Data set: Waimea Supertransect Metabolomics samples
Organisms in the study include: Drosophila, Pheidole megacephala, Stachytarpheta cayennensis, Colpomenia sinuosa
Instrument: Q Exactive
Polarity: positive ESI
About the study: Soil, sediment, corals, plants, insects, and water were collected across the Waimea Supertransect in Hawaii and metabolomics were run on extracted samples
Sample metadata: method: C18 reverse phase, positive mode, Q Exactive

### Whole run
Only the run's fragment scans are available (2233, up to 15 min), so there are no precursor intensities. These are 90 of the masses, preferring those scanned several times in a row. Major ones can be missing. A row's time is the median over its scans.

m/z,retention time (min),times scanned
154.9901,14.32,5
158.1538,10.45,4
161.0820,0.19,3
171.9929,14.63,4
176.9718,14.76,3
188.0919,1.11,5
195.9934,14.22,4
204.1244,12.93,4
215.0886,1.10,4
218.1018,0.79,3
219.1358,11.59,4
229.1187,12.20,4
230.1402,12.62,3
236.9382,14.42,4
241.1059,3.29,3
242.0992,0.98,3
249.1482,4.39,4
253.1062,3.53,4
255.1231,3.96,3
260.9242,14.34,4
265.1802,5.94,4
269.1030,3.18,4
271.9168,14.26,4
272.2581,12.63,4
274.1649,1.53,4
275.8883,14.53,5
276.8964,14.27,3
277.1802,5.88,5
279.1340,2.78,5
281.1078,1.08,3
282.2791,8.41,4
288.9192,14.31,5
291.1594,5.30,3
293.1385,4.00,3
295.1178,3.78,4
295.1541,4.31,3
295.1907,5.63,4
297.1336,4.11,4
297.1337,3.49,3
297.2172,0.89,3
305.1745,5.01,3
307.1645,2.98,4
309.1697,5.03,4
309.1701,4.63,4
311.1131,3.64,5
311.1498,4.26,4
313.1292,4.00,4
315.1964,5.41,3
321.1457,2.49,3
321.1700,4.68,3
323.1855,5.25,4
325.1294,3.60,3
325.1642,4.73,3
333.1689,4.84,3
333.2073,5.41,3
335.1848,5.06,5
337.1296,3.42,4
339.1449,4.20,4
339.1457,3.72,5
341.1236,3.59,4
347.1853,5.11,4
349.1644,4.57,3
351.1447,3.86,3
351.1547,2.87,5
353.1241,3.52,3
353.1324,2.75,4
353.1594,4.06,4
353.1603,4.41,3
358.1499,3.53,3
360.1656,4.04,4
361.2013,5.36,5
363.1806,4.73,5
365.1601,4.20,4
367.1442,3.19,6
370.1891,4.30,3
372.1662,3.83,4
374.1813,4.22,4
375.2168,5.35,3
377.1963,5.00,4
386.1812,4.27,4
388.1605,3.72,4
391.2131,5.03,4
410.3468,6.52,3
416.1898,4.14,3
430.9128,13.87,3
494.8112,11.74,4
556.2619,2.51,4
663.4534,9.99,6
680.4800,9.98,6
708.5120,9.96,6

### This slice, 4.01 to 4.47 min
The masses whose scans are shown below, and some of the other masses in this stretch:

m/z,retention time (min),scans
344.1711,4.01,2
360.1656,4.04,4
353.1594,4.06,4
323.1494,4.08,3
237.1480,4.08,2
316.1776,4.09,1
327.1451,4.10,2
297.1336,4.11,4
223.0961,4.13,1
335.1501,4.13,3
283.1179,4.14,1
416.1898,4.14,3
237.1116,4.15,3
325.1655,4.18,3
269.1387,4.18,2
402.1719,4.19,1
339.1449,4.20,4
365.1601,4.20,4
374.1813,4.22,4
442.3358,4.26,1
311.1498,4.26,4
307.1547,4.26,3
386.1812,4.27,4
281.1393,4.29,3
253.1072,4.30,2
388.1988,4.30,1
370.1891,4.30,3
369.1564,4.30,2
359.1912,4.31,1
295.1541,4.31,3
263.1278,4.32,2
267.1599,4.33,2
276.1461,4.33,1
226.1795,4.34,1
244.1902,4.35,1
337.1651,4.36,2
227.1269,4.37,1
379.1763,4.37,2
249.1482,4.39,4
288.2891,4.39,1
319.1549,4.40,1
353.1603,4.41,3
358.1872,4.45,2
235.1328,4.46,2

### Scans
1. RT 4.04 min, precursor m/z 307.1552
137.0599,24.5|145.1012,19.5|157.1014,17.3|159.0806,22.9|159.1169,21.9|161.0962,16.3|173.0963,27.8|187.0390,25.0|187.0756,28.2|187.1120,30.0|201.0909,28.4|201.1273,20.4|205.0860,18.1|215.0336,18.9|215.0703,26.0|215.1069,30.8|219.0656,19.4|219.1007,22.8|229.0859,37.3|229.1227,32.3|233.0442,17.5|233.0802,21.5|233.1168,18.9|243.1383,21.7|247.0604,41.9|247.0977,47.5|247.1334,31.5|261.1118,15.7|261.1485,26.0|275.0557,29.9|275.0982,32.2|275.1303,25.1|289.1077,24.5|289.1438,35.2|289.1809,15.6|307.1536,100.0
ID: The ion is C17H23O5+.
Peak assignments:
- 137.0599: C8H9O2+
- 145.1012: C11H13+
- 157.1014: C12H13+
- 159.0806: C11H11O+
- 159.1169: C12H15+
- 161.0962: C11H13O+
- 173.0963: C12H13O+
- 187.0756: C12H11O2+
- 187.1120: C13H15O+
- 201.0909: C13H13O2+
- 201.1273: C14H17O+
- 205.0860: C12H13O3+
- 215.1069: C14H15O2+
- 219.0656: C12H11O4+
- 229.0859: C14H13O3+
- 229.1227: C15H17O2+
- 233.0802: C13H13O4+
- 233.1168: C14H17O3+
- 243.1383: C16H19O2+
- 247.0977: C14H15O4+
- 247.1334: C15H19O3+
- 261.1118: C15H17O4+
- 261.1485: C16H21O3+
- 275.1303: C16H19O4+
- 289.1438: C17H21O4+
- 307.1536: precursor

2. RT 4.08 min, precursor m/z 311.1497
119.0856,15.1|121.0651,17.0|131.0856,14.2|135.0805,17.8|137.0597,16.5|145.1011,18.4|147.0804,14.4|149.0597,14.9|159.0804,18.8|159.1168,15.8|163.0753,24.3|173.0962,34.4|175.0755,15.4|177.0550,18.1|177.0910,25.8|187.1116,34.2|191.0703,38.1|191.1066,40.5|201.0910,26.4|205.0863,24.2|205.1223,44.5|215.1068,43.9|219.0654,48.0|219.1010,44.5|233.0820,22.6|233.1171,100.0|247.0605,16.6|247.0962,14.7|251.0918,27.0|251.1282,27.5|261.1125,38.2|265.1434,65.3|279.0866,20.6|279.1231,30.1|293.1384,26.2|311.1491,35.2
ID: Likely formula C16H22O6 ([M+H]+, ion C16H23O6+).
Peak assignments:
- 119.0856: C9H11+
- 121.0651: C8H9O+
- 131.0856: C10H11+
- 135.0805: C9H11O+
- 137.0597: C8H9O2+
- 145.1011: C11H13+
- 147.0804: C10H11O+
- 149.0597: C9H9O2+
- 159.0804: C11H11O+
- 159.1168: C12H15+
- 163.0753: C10H11O2+
- 173.0962: C12H13O+
- 175.0755: C11H11O2+
- 177.0550: C10H9O3+
- 177.0910: C11H13O2+
- 187.1116: C13H15O+
- 191.0703: C11H11O3+
- 191.1066: C12H15O2+
- 201.0910: C13H13O2+
- 205.0863: C12H13O3+
- 205.1223: C13H17O2+
- 215.1068: C14H15O2+
- 219.1010: C13H15O3+
- 233.0820: C13H13O4+
- 233.1171: C14H17O3+
- 247.0962: C14H15O4+
- 251.0918: C13H15O5+
- 251.1282: C14H19O4+
- 261.1125: C15H17O4+
- 265.1434: C15H21O4+
- 279.1231: C15H19O5+
- 293.1384: C16H21O5+
- 311.1491: precursor

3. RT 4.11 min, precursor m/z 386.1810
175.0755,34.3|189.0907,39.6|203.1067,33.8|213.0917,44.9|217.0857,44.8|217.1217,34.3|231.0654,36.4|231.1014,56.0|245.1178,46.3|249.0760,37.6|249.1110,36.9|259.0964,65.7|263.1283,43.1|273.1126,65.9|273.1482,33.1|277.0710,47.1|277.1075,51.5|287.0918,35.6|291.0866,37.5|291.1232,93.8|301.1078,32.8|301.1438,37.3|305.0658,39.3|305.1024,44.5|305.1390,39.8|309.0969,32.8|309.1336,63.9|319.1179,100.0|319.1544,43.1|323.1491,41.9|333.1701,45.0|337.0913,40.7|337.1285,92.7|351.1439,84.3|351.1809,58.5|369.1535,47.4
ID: Likely formula C18H24O8 ([M+NH4]+, ion C18H28NO8+).
Peak assignments:
- 175.0755: C11H11O2+
- 189.0907: C12H13O2+
- 203.1067: C13H15O2+
- 217.1217: C14H17O2+
- 245.1178: C15H17O3+
- 259.0964: C15H15O4+
- 263.1283: C15H19O4+
- 273.1126: C16H17O4+
- 273.1482: C17H21O3+
- 277.1075: C15H17O5+
- 287.0918: C16H15O5+
- 291.0866: C15H15O6+
- 291.1232: C16H19O5+
- 301.1078: C17H17O5+
- 305.1024: C16H17O6+
- 305.1390: C17H21O5+
- 309.0969: C15H17O7+
- 309.1336: C16H21O6+
- 319.1179: C17H19O6+
- 323.1491: C17H23O6+
- 337.1285: C17H21O7+
- 351.1439: C18H23O7+
- 369.1535: C18H25O8+

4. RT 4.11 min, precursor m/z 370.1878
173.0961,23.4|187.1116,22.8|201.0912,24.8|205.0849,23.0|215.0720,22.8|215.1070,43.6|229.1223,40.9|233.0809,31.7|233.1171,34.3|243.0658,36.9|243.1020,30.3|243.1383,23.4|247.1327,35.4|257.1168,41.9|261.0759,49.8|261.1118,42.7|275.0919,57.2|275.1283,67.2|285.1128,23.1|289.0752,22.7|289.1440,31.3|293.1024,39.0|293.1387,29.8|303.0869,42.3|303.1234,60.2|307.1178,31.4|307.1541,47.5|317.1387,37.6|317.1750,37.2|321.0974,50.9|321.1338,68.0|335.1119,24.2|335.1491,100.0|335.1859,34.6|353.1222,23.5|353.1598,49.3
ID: Reads as metal adduct ion.

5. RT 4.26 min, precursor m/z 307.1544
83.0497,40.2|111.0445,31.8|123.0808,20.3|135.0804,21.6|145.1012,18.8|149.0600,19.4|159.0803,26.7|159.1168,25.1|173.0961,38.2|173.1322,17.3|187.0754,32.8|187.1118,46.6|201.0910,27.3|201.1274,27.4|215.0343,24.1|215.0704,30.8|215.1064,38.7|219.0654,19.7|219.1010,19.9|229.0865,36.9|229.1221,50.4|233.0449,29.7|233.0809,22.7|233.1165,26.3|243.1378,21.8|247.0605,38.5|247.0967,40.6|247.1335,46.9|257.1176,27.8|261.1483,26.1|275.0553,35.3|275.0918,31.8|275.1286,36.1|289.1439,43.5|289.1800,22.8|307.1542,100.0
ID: The ion is C17H23O5+.
Peak assignments:
- 83.0497: C5H7O+
- 111.0445: C6H7O2+
- 123.0808: C8H11O+
- 135.0804: C9H11O+
- 145.1012: C11H13+
- 149.0600: C9H9O2+
- 159.0803: C11H11O+
- 159.1168: C12H15+
- 173.0961: C12H13O+
- 173.1322: C13H17+
- 187.0754: C12H11O2+
- 187.1118: C13H15O+
- 201.0910: C13H13O2+
- 201.1274: C14H17O+
- 215.1064: C14H15O2+
- 219.0654: C12H11O4+
- 219.1010: C13H15O3+
- 229.0865: C14H13O3+
- 229.1221: C15H17O2+
- 233.0809: C13H13O4+
- 243.1378: C16H19O2+
- 247.0967: C14H15O4+
- 247.1335: C15H19O3+
- 257.1176: C16H17O3+
- 261.1483: C16H21O3+
- 275.1286: C16H19O4+
- 289.1439: C17H21O4+
- 307.1542: precursor

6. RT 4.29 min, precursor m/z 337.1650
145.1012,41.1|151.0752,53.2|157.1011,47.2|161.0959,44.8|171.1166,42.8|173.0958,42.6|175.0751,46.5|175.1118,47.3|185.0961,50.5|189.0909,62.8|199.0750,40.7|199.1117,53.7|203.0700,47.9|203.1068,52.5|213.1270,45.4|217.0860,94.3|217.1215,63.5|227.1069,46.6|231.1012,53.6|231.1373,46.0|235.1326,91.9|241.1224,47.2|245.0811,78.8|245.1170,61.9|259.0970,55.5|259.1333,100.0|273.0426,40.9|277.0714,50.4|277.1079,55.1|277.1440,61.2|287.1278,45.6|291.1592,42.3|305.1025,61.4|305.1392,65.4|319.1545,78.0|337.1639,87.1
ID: The ion is C18H25O6+.
Peak assignments:
- 145.1012: C11H13+
- 151.0752: C9H11O2+
- 157.1011: C12H13+
- 161.0959: C11H13O+
- 171.1166: C13H15+
- 173.0958: C12H13O+
- 175.0751: C11H11O2+
- 175.1118: C12H15O+
- 185.0961: C13H13O+
- 189.0909: C12H13O2+
- 199.1117: C14H15O+
- 203.0700: C12H11O3+
- 203.1068: C13H15O2+
- 213.1270: C15H17O+
- 217.0860: C13H13O3+
- 227.1069: C15H15O2+
- 231.1012: C14H15O3+
- 231.1373: C15H19O2+
- 235.1326: C14H19O3+
- 241.1224: C16H17O2+
- 245.1170: C15H17O3+
- 259.0970: C15H15O4+
- 259.1333: C16H19O3+
- 277.1079: C15H17O5+
- 277.1440: C16H21O4+
- 287.1278: C17H19O4+
- 291.1592: C17H23O4+
- 305.1392: C17H21O5+
- 319.1545: C18H23O5+
- 337.1639: precursor

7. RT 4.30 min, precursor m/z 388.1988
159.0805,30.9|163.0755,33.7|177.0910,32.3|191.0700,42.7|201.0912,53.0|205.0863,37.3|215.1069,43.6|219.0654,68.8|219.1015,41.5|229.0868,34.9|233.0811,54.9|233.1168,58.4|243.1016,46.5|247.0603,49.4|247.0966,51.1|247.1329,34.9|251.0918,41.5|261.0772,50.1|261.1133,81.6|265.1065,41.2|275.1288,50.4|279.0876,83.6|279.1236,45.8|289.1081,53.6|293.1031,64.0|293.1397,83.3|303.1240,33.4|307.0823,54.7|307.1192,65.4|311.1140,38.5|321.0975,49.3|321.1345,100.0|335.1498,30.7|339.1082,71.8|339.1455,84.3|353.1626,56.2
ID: Likely formula C18H26O8 ([M+NH4]+, ion C18H30NO8+).
Peak assignments:
- 159.0805: C11H11O+
- 163.0755: C10H11O2+
- 177.0910: C11H13O2+
- 191.0700: C11H11O3+
- 201.0912: C13H13O2+
- 205.0863: C12H13O3+
- 243.1016: C15H15O3+
- 247.1329: C15H19O3+
- 261.1133: C15H17O4+
- 275.1288: C16H19O4+
- 279.1236: C15H19O5+
- 289.1081: C16H17O5+
- 293.1031: C15H17O6+
- 293.1397: C16H21O5+
- 303.1240: C17H19O5+
- 307.1192: C16H19O6+
- 311.1140: C15H19O7+
- 321.1345: C17H21O6+
- 335.1498: C18H23O6+
- 339.1455: C17H23O7+
- 353.1626: C18H25O7+

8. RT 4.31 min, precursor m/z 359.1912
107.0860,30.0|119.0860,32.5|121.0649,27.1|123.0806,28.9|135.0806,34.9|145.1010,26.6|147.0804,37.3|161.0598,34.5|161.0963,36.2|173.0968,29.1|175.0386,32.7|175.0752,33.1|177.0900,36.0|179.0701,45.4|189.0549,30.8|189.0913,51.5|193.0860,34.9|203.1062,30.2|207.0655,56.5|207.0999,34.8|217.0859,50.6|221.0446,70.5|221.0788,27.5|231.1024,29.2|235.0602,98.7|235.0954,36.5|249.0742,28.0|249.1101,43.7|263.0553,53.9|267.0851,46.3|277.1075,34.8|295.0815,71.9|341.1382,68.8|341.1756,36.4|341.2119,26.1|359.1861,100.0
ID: By mass alone: 145.1010 C11H13+, 119.0860 C9H11+, 107.0860 C8H11+. No confident formula. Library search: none.

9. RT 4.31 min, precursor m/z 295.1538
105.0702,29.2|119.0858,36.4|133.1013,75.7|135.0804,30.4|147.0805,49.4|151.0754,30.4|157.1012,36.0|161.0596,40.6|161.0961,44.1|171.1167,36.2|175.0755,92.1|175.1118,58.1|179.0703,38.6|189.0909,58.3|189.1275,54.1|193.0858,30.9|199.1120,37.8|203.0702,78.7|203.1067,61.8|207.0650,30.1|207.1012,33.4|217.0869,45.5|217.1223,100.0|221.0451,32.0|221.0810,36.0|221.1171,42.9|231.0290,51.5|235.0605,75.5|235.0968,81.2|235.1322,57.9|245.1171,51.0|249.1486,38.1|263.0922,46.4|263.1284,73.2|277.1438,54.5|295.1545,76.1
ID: The ion is C16H23O5+.
Peak assignments:
- 105.0702: C8H9+
- 119.0858: C9H11+
- 133.1013: C10H13+
- 135.0804: C9H11O+
- 147.0805: C10H11O+
- 151.0754: C9H11O2+
- 157.1012: C12H13+
- 161.0596: C10H9O2+
- 161.0961: C11H13O+
- 171.1167: C13H15+
- 175.0755: C11H11O2+
- 175.1118: C12H15O+
- 179.0703: C10H11O3+
- 189.0909: C12H13O2+
- 189.1275: C13H17O+
- 193.0858: C11H13O3+
- 199.1120: C14H15O+
- 203.1067: C13H15O2+
- 207.0650: C11H11O4+
- 207.1012: C12H15O3+
- 217.0869: C13H13O3+
- 217.1223: C14H17O2+
- 221.0810: C12H13O4+
- 221.1171: C13H17O3+
- 235.0968: C13H15O4+
- 245.1171: C15H17O3+
- 249.1486: C15H21O3+
- 263.1284: C15H19O4+
- 277.1438: C16H21O4+
- 295.1545: precursor

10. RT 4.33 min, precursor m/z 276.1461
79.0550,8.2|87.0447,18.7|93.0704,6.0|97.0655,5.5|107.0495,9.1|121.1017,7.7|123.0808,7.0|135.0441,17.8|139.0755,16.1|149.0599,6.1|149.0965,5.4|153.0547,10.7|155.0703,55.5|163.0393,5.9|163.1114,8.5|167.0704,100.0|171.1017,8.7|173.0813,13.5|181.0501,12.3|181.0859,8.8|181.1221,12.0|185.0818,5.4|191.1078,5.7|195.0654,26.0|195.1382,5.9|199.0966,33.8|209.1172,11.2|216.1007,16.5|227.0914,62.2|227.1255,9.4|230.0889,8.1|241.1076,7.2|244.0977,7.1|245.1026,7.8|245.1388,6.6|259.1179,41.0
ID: Likely formula C12H18O6 ([M+NH4]+, ion C12H22NO6+).
Peak assignments:
- 79.0550: C6H7+
- 87.0447: C4H7O2+
- 93.0704: C7H9+
- 97.0655: C6H9O+
- 107.0495: C7H7O+
- 121.1017: C9H13+
- 123.0808: C8H11O+
- 135.0441: C8H7O2+
- 139.0755: C8H11O2+
- 149.0599: C9H9O2+
- 149.0965: C10H13O+
- 155.0703: C8H11O3+
- 163.0393: C9H7O3+
- 163.1114: C11H15O+
- 167.0704: C9H11O3+
- 171.1017: C9H15O3+
- 173.0813: C8H13O4+
- 181.0501: C9H9O4+
- 181.0859: C10H13O3+
- 181.1221: C11H17O2+
- 185.0818: C9H13O4+
- 195.0654: C10H11O4+
- 199.0966: C10H15O4+
- 227.0914: C11H15O5+
- 241.1076: C12H17O5+
- 245.1026: C11H17O6+
- 259.1179: C12H19O6+

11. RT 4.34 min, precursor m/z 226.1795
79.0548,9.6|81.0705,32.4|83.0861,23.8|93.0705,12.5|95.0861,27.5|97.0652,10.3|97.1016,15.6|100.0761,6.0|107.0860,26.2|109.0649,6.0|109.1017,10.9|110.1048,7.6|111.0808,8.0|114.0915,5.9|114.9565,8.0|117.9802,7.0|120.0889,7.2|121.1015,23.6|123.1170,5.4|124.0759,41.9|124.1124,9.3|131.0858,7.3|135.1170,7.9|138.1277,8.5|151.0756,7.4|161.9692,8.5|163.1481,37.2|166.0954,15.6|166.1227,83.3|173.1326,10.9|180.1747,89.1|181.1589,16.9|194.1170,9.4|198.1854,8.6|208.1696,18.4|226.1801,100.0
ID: The ion is C13H24NO2+.
Peak assignments:
- 79.0548: C6H7+
- 81.0705: C6H9+
- 83.0861: C6H11+
- 93.0705: C7H9+
- 95.0861: C7H11+
- 97.0652: C6H9O+
- 97.1016: C7H13+
- 100.0761: C5H10NO+
- 107.0860: C8H11+
- 109.0649: C7H9O+
- 109.1017: C8H13+
- 111.0808: C7H11O+
- 114.0915: C6H12NO+
- 121.1015: C9H13+
- 123.1170: C9H15+
- 124.0759: C7H10NO+
- 124.1124: C8H14N+
- 131.0858: C10H11+
- 135.1170: C10H15+
- 138.1277: C9H16N+
- 163.1481: C12H19+
- 166.1227: C10H16NO+
- 173.1326: C13H17+
- 180.1747: C12H22N+
- 181.1589: C12H21O+
- 198.1854: C12H24NO+
- 208.1696: C13H22NO+
- 226.1801: precursor

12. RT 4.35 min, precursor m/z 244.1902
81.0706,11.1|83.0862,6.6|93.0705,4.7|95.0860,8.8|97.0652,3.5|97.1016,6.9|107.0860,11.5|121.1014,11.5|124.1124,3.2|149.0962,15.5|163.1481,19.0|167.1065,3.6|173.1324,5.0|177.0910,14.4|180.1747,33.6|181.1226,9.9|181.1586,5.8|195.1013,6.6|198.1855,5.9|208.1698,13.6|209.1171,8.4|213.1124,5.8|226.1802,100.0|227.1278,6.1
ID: Likely formula C13H25NO3 ([M+H]+, ion C13H26NO3+). Likely class: Fatty Acyls.
Chance of each structure for C13H25NO3 [M+H]+:
- 13-amino-13-oxotridecanoic acid, NC(=O)CCCCCCCCCCCC(=O)O (in silico), p=0.21
- something else, p=0.79
Peak assignments:
- 81.0706: C6H9+
- 83.0862: C6H11+
- 93.0705: C7H9+
- 95.0860: C7H11+
- 97.1016: C7H13+
- 107.0860: C8H11+
- 121.1014: C9H13+
- 149.0962: C10H13O+
- 163.1481: C12H19+
- 173.1324: C13H17+
- 180.1747: C12H22N+
- 181.1226: C11H17O2+
- 181.1586: C12H21O+
- 198.1855: C12H24NO+
- 208.1698: C13H22NO+
- 226.1802: C13H24NO2+

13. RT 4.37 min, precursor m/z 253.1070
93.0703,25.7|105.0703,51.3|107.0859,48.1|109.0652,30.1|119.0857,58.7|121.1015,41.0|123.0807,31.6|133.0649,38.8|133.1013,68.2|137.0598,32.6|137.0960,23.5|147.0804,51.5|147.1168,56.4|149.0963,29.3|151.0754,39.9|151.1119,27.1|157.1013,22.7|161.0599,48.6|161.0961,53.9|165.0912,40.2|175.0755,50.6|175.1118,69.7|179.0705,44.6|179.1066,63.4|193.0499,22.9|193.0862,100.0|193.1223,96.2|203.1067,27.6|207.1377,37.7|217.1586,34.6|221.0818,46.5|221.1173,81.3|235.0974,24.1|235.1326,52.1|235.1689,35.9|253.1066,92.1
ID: The ion is C13H17O5+.
Peak assignments:
- 93.0703: C7H9+
- 105.0703: C8H9+
- 107.0859: C8H11+
- 109.0652: C7H9O+
- 119.0857: C9H11+
- 121.1015: C9H13+
- 123.0807: C8H11O+
- 133.0649: C9H9O+
- 133.1013: C10H13+
- 137.0598: C8H9O2+
- 137.0960: C9H13O+
- 147.0804: C10H11O+
- 147.1168: C11H15+
- 149.0963: C10H13O+
- 151.0754: C9H11O2+
- 151.1119: C10H15O+
- 157.1013: C12H13+
- 161.0599: C10H9O2+
- 161.0961: C11H13O+
- 165.0912: C10H13O2+
- 175.0755: C11H11O2+
- 175.1118: C12H15O+
- 179.0705: C10H11O3+
- 179.1066: C11H15O2+
- 193.0499: C10H9O4+
- 193.0862: C11H13O3+
- 221.0818: C12H13O4+
- 235.0974: C13H15O4+
- 253.1066: precursor

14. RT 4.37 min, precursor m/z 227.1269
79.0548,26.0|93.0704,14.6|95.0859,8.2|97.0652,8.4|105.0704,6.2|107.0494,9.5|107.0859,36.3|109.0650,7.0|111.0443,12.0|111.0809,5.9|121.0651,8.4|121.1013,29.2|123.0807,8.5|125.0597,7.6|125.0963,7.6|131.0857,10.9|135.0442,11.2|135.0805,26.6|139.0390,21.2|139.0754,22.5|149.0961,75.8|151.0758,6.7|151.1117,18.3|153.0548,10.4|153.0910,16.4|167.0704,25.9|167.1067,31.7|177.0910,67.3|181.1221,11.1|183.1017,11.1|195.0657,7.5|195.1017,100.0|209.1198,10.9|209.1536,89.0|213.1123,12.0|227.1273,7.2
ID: Likely formula C12H18O4 ([M+H]+, ion C12H19O4+).
Peak assignments:
- 79.0548: C6H7+
- 93.0704: C7H9+
- 95.0859: C7H11+
- 97.0652: C6H9O+
- 105.0704: C8H9+
- 107.0494: C7H7O+
- 107.0859: C8H11+
- 109.0650: C7H9O+
- 111.0443: C6H7O2+
- 111.0809: C7H11O+
- 121.0651: C8H9O+
- 121.1013: C9H13+
- 123.0807: C8H11O+
- 125.0597: C7H9O2+
- 125.0963: C8H13O+
- 131.0857: C10H11+
- 135.0805: C9H11O+
- 139.0390: C7H7O3+
- 139.0754: C8H11O2+
- 149.0961: C10H13O+
- 151.0758: C9H11O2+
- 151.1117: C10H15O+
- 153.0548: C8H9O3+
- 153.0910: C9H13O2+
- 167.0704: C9H11O3+
- 167.1067: C10H15O2+
- 177.0910: C11H13O2+
- 181.1221: C11H17O2+
- 183.1017: C10H15O3+
- 195.1017: C11H15O3+
- 213.1123: C11H17O4+
- 227.1273: precursor

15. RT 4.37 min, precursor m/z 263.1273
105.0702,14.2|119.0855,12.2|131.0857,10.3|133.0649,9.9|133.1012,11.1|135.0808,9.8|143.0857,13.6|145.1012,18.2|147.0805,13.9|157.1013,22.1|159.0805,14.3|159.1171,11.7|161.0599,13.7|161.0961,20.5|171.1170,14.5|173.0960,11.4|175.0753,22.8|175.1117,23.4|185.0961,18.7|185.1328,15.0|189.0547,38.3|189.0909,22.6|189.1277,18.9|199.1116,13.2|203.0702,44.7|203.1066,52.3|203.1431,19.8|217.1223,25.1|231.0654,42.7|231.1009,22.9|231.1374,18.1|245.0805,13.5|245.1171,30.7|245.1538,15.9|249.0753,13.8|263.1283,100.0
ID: The ion is C15H19O4+.
Peak assignments:
- 105.0702: C8H9+
- 119.0855: C9H11+
- 131.0857: C10H11+
- 133.0649: C9H9O+
- 133.1012: C10H13+
- 135.0808: C9H11O+
- 143.0857: C11H11+
- 145.1012: C11H13+
- 147.0805: C10H11O+
- 157.1013: C12H13+
- 159.0805: C11H11O+
- 159.1171: C12H15+
- 161.0599: C10H9O2+
- 161.0961: C11H13O+
- 171.1170: C13H15+
- 173.0960: C12H13O+
- 175.0753: C11H11O2+
- 175.1117: C12H15O+
- 185.0961: C13H13O+
- 185.1328: C14H17+
- 189.0547: C11H9O3+
- 189.0909: C12H13O2+
- 189.1277: C13H17O+
- 199.1116: C14H15O+
- 203.0702: C12H11O3+
- 203.1066: C13H15O2+
- 217.1223: C14H17O2+
- 231.1009: C14H15O3+
- 245.1171: C15H17O3+
- 263.1283: precursor

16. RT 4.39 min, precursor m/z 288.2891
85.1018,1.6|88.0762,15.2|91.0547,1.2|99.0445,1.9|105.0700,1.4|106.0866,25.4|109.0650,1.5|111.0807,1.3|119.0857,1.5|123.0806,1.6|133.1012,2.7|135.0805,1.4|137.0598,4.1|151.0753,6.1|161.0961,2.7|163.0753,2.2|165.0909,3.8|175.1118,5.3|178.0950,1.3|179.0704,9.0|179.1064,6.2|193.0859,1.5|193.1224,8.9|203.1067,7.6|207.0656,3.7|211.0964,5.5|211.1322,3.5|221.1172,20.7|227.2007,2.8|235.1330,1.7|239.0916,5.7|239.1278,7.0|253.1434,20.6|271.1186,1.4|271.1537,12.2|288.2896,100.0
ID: Best ion formula, uncertain: C17H38NO2+.

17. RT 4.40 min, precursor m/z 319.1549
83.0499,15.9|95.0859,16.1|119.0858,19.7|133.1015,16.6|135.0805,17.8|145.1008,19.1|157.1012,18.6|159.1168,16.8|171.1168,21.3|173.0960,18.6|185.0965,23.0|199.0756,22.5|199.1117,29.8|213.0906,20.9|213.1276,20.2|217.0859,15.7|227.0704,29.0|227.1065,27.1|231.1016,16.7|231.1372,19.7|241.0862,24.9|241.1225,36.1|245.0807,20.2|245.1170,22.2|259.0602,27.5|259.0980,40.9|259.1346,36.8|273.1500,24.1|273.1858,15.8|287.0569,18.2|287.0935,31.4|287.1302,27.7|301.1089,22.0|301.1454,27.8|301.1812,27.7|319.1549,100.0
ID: The ion is C18H23O5+.
Peak assignments:
- 83.0499: C5H7O+
- 95.0859: C7H11+
- 119.0858: C9H11+
- 133.1015: C10H13+
- 135.0805: C9H11O+
- 145.1008: C11H13+
- 157.1012: C12H13+
- 159.1168: C12H15+
- 171.1168: C13H15+
- 173.0960: C12H13O+
- 185.0965: C13H13O+
- 199.0756: C13H11O2+
- 199.1117: C14H15O+
- 213.0906: C14H13O2+
- 213.1276: C15H17O+
- 217.0859: C13H13O3+
- 227.1065: C15H15O2+
- 231.1016: C14H15O3+
- 241.0862: C15H13O3+
- 241.1225: C16H17O2+
- 245.0807: C14H13O4+
- 245.1170: C15H17O3+
- 259.0980: C15H15O4+
- 259.1346: C16H19O3+
- 273.1500: C17H21O3+
- 287.1302: C17H19O4+
- 301.1454: C18H21O4+
- 319.1549: precursor

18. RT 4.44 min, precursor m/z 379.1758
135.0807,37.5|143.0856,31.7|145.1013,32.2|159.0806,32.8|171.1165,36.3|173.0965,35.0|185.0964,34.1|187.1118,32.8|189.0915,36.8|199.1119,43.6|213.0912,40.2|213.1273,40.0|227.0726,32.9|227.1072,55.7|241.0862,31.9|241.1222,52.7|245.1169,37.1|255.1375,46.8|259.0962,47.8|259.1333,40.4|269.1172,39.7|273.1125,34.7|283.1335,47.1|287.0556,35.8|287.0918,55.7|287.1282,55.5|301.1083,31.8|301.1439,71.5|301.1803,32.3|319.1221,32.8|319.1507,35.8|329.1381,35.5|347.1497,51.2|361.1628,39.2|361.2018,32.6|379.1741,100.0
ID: Likely formula C20H26O7 ([M+H]+, ion C20H27O7+).
Peak assignments:
- 135.0807: C9H11O+
- 143.0856: C11H11+
- 145.1013: C11H13+
- 159.0806: C11H11O+
- 171.1165: C13H15+
- 173.0965: C12H13O+
- 185.0964: C13H13O+
- 187.1118: C13H15O+
- 189.0915: C12H13O2+
- 199.1119: C14H15O+
- 213.0912: C14H13O2+
- 213.1273: C15H17O+
- 227.1072: C15H15O2+
- 241.1222: C16H17O2+
- 245.1169: C15H17O3+
- 255.1375: C17H19O2+
- 259.0962: C15H15O4+
- 259.1333: C16H19O3+
- 269.1172: C17H17O3+
- 273.1125: C16H17O4+
- 283.1335: C18H19O3+
- 287.1282: C17H19O4+
- 301.1083: C17H17O5+
- 301.1439: C18H21O4+
- 301.1803: C19H25O3+
- 329.1381: C19H21O5+
- 347.1497: C19H23O6+
- 379.1741: precursor

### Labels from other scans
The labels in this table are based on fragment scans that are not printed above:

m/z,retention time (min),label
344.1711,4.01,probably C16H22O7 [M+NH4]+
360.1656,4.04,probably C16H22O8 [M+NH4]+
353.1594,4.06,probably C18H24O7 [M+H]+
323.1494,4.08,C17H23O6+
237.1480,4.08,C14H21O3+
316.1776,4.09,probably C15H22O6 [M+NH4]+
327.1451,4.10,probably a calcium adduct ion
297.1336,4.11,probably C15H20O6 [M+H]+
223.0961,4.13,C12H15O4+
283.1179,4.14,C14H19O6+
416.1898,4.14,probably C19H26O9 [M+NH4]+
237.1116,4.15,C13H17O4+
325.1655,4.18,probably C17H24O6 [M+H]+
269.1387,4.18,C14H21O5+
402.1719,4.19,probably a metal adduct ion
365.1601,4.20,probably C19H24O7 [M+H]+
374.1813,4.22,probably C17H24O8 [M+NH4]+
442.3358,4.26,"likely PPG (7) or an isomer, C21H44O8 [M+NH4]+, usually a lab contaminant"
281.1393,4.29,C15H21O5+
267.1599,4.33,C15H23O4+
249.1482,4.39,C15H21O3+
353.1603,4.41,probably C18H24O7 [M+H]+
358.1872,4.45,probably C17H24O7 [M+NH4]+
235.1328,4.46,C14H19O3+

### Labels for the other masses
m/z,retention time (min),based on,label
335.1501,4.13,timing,probably [M+H-H2O]+ of the molecule that gives 353.1594 (C18H24O7)
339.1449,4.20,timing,probably [M+H-H2O]+ of the molecule that gives 374.1813 (C17H24O8)
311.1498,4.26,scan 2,probably C16H22O6 [M+H]+
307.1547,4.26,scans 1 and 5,C17H23O5+
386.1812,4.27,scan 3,probably C18H24O8 [M+NH4]+
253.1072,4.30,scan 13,C13H17O5+
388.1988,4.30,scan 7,probably C18H26O8 [M+NH4]+
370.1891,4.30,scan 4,probably a metal adduct ion
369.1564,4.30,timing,probably [M+H]+ of the molecule that gives 386.1812 (C18H24O8)
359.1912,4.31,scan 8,no label
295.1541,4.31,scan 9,C16H23O5+
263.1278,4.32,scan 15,C15H19O4+
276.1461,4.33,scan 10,probably C12H18O6 [M+NH4]+
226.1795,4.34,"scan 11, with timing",probably [M+H-H2O]+ of the molecule that gives 244.1902 (C13H25NO3)
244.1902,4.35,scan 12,probably C13H25NO3 [M+H]+
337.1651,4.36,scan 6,C18H25O6+
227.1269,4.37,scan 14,probably C12H18O4 [M+H]+
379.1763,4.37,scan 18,probably C20H26O7 [M+H]+
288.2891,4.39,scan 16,tentatively C17H38NO2+
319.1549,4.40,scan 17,C18H23O5+

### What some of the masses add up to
- At 4.06 min, 2 masses probably come from one molecule, C18H24O7: 353.1594 [M+H]+ and 335.1501 [M+H-H2O]+.
- At 4.22 min, 2 masses probably come from one molecule, C17H24O8: 374.1813 [M+NH4]+ and 339.1449 [M+H-H2O]+.
- At 4.27 min, 2 masses probably come from one molecule, C18H24O8: 386.1812 [M+NH4]+ and 369.1564 [M+H]+.
- At 4.35 min, 2 masses probably come from one molecule, C13H25NO3: 244.1902 [M+H]+ and 226.1795 [M+H-H2O]+.